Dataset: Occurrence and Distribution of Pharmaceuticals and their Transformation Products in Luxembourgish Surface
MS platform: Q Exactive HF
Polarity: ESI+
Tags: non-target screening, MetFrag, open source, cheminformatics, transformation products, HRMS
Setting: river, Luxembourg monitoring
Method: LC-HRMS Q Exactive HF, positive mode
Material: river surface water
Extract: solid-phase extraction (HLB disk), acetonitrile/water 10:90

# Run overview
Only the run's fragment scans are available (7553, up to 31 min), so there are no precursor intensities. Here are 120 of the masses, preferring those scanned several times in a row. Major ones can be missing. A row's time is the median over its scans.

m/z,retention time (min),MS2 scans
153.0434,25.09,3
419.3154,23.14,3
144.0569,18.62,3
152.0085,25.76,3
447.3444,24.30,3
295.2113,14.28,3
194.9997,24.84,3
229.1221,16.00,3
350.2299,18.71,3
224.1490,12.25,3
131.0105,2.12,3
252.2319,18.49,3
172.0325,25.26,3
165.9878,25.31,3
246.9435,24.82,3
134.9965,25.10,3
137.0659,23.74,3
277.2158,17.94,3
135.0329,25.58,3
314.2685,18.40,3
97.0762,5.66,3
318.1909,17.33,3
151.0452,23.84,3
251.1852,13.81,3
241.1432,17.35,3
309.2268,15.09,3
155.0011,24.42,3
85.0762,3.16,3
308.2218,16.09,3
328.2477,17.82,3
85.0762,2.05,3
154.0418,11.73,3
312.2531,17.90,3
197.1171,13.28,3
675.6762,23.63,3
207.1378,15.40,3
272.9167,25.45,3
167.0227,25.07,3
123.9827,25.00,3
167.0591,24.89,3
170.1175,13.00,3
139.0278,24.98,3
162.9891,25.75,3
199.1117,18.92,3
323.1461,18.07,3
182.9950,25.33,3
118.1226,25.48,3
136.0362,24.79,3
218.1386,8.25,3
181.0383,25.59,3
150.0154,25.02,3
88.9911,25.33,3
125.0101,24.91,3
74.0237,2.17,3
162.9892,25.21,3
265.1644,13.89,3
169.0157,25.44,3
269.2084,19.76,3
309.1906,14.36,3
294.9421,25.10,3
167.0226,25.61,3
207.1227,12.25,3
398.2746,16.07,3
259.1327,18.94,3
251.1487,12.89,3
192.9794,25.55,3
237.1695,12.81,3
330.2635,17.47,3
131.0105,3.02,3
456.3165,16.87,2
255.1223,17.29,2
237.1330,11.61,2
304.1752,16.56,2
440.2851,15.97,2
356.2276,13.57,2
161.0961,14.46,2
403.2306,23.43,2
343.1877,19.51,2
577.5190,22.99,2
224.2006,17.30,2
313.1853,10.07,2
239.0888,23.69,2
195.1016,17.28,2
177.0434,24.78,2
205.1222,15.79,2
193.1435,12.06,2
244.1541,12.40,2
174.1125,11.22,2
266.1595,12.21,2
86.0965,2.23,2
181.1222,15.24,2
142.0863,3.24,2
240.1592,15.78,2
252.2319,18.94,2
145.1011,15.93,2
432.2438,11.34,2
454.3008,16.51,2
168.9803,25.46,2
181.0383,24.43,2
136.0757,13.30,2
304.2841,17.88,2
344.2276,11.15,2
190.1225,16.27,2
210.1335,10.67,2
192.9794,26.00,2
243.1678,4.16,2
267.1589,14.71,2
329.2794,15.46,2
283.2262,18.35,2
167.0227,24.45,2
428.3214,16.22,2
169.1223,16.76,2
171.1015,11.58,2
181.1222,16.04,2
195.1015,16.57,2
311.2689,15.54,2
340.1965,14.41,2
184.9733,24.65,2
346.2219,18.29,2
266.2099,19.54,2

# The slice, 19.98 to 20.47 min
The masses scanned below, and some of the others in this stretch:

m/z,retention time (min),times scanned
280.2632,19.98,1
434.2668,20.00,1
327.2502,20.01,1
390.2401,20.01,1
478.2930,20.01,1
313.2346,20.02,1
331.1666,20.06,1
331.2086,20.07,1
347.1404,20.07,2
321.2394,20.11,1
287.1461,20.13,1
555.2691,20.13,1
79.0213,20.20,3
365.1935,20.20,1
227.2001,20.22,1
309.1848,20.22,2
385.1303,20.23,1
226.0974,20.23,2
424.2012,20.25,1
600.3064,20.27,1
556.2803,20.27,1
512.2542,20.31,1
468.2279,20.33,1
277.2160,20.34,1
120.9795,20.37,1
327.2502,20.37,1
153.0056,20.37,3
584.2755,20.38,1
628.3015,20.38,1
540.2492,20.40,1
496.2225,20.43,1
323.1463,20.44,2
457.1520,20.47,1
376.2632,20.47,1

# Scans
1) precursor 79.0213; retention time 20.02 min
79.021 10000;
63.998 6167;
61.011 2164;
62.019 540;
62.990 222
[M+H]+ of C2H6OS: Dimethyl sulfoxide, C[S+](C)[O-].
Peak formulas, by exact mass:
- 61.011: C2H5S+ (loss of H2O)
- 79.021: C2H7OS+ precursor
Ranked candidates for C2H6OS [M+H]+:
- Dimethyl sulfoxide, C[S+](C)[O-] 0.90
- other 0.10

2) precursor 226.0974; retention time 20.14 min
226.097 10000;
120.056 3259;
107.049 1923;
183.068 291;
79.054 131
[M+H]+ of C13H11N3O: Drometrizole, Cc1ccc(O)c(-n2nc3ccccc3n2)c1. Class: Azoles.
Peak formulas, by exact mass:
- 79.054: C6H7+
- 107.049: C7H7O+ (*c1cc(C)ccc1O)
- 120.056: C6H6N3+ (*n1nc2ccccc2n1)
- 226.097: C13H12N3O+ precursor
Ranked candidates for C13H11N3O [M+H]+:
- Drometrizole, Cc1ccc(O)c(-n2nc3ccccc3n2)c1 0.95
- other 0.05

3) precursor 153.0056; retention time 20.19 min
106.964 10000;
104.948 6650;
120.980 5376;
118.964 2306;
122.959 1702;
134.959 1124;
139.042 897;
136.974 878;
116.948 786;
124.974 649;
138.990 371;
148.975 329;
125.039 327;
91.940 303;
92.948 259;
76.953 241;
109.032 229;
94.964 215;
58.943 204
Reads as inorganic or metal-containing ion.

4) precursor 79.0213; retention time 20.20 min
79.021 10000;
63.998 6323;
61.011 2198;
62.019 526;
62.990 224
[M+H]+ of C2H6OS: Dimethyl sulfoxide, C[S+](C)[O-].
Peak formulas, by exact mass:
- 61.011: C2H5S+ (loss of H2O)
- 79.021: C2H7OS+ precursor
Ranked candidates for C2H6OS [M+H]+:
- Dimethyl sulfoxide, C[S+](C)[O-] 0.90
- other 0.10

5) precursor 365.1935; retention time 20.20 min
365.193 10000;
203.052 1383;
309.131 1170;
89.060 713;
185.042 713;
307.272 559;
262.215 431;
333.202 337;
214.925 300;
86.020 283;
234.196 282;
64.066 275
Best ion formula, uncertain: C18H30NaO6+.
Peak formulas, by exact mass:
- 89.060: C4H9O2+
- 185.042: C6H10NaO5+
- 203.052: C6H12NaO6+
- 309.131: C14H22NaO6+ (loss of C4H8)
- 365.193: C18H30NaO6+ precursor

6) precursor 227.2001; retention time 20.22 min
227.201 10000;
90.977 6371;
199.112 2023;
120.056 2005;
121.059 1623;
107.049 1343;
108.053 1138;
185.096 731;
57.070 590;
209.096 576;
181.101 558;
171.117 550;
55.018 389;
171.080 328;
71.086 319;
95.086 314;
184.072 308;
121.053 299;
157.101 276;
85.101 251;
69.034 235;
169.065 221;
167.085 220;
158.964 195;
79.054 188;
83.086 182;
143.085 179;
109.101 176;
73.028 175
Composition C14H27O2+; not identified further. This scan alone may not settle the call.

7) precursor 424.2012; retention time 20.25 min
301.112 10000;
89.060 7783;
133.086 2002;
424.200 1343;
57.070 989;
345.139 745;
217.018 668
Likely formula C20H32Cl2O4 ([M+NH4]+, ion C20H36Cl2NO4+).

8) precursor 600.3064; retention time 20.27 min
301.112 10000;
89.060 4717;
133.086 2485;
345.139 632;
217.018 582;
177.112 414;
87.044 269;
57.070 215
Low-mass fragments fit 133.086 C6H13O3+, 89.060 C4H9O2+. Commonly read as 133.086 (polyethylene glycol unit), 89.060 (polyethylene glycol unit), though other structures fit. Formula candidates: C26H50NO12S+, score 0.37. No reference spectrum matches.

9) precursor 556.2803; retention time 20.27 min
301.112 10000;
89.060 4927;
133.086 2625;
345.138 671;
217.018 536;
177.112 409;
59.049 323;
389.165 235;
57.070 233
Low-mass fragments fit 133.086 C6H13O3+, 89.060 C4H9O2+. Commonly read as 133.086 (polyethylene glycol unit), 89.060 (polyethylene glycol unit), though other structures fit. No formula scored well. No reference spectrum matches.

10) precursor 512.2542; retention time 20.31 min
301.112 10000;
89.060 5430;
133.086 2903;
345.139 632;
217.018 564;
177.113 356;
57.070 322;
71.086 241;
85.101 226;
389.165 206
Low-mass fragments fit 133.086 C6H13O3+, 89.060 C4H9O2+. Commonly read as 133.086 (polyethylene glycol unit), 89.060 (polyethylene glycol unit), though other structures fit. No formula scored well. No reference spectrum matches.

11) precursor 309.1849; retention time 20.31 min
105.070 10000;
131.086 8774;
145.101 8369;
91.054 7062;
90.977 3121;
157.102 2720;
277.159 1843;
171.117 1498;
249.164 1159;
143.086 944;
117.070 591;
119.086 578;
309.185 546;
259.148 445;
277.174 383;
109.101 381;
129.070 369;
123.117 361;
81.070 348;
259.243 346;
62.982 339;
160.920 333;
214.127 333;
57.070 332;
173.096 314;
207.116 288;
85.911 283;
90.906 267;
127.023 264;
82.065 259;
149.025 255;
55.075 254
Composition C21H25O2+; not identified further.
Peak formulas, by exact mass:
- 91.054: C7H7+
- 105.070: C8H9+
- 117.070: C9H9+
- 119.086: C9H11+
- 131.086: C10H11+
- 143.086: C11H11+
- 145.101: C11H13+
- 157.102: C12H13+
- 171.117: C13H15+
- 249.164: C19H21+ (loss of C2H4O2)
- 259.148: C20H19+
- 277.159: C20H21O+ (loss of CH4O)
- 309.185: C21H25O2+ precursor

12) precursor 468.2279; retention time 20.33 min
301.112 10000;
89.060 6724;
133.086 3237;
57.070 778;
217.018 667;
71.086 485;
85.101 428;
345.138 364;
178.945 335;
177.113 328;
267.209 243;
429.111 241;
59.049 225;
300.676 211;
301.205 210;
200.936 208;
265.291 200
Low-mass fragments fit 133.086 C6H13O3+, 89.060 C4H9O2+, 57.070 C4H9+. Commonly read as 133.086 (polyethylene glycol unit), 89.060 (polyethylene glycol unit), though other structures fit. No formula scored well. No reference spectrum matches.

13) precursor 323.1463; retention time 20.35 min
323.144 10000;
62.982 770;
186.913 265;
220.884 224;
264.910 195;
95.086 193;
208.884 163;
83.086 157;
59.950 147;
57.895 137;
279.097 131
Low-mass fragments fit 95.086 C7H11+, 83.086 C6H11+. No formula scored well. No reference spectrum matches.

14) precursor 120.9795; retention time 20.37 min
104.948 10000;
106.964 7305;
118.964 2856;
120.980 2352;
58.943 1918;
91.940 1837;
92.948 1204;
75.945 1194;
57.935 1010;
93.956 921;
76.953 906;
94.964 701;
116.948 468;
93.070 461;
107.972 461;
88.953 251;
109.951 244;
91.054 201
Reads as inorganic or metal-containing ion.

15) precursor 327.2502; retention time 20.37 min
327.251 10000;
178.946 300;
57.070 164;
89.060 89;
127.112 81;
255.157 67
Best ion formula, uncertain: C17H36NaO4+. Another ion of the same compound would help confirm this.
Peak formulas, by exact mass:
- 57.070: C4H9+
- 127.112: C8H15O+
- 255.157: C12H24NaO4+ (loss of C5H12)
- 327.251: C17H36NaO4+ precursor

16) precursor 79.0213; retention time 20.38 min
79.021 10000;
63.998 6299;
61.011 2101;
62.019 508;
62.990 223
[M+H]+ of C2H6OS: Dimethyl sulfoxide, C[S+](C)[O-].
Peak formulas, by exact mass:
- 61.011: C2H5S+ (loss of H2O)
- 79.021: C2H7OS+ precursor
Ranked candidates for C2H6OS [M+H]+:
- Dimethyl sulfoxide, C[S+](C)[O-] 0.90
- other 0.10

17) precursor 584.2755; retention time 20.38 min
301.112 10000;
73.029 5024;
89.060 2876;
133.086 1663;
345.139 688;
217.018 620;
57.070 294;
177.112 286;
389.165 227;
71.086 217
Low-mass fragments fit 133.086 C6H13O3+, 89.060 C4H9O2+, 73.029 C3H5O2+. Commonly read as 133.086 (polyethylene glycol unit), 89.060 (polyethylene glycol unit), though other structures fit. Formula candidates: C30H44NNaO7P+, score 0.15. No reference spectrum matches.

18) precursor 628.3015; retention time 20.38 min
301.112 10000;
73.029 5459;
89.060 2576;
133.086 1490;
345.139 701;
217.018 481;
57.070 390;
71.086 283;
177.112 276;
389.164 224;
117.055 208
Low-mass fragments fit 133.086 C6H13O3+, 89.060 C4H9O2+, 73.029 C3H5O2+. Commonly read as 89.060 (polyethylene glycol unit), though other structures fit. No formula scored well. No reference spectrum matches.

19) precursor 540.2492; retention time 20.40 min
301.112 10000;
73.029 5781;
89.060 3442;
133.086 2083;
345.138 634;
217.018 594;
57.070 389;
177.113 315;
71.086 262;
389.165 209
Low-mass fragments fit 133.086 C6H13O3+, 89.060 C4H9O2+, 73.029 C3H5O2+. Commonly read as 133.086 (polyethylene glycol unit), 89.060 (polyethylene glycol unit), though other structures fit. No formula scored well. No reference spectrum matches.

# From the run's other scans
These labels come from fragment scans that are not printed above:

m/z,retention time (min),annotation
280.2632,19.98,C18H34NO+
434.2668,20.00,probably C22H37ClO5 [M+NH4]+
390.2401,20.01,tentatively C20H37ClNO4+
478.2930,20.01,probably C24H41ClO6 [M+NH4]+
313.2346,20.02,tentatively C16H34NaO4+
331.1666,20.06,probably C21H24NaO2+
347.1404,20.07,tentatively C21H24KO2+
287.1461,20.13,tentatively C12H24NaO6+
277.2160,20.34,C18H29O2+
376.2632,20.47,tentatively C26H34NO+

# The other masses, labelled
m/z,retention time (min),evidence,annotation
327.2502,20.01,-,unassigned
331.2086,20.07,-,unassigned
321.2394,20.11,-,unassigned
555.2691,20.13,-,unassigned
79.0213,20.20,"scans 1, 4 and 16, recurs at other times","Dimethyl sulfoxide, C2H6OS [M+H]+, usually a lab contaminant (perhaps background, or a peak's tail)"
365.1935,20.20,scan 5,tentatively C18H30NaO6+
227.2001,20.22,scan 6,probably C14H27O2+
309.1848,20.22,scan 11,C21H25O2+
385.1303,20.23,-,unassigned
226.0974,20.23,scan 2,"Drometrizole, C13H11N3O [M+H]+, usually a lab contaminant"
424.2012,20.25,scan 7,"probably C20H32Cl2O4 [M+NH4]+, in a PEG-type series, so probably a contaminant"
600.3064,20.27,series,"likely a PEG-type polymer or detergent, one of a series with steps of C2H4O"
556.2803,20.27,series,"likely a PEG-type polymer or detergent, one of a series with steps of C2H4O"
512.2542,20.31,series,"likely a PEG-type polymer or detergent, one of a series with steps of C2H4O"
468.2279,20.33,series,"likely a PEG-type polymer or detergent, one of a series with steps of C2H4O"
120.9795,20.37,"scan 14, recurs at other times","probably an inorganic or metal-containing ion (perhaps background, or a peak's tail)"
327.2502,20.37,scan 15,tentatively C17H36NaO4+
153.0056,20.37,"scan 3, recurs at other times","probably an inorganic or metal-containing ion (perhaps background, or a peak's tail)"
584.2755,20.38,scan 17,unassigned
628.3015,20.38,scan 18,unassigned
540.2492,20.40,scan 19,unassigned
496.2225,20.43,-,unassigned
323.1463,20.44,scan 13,unassigned
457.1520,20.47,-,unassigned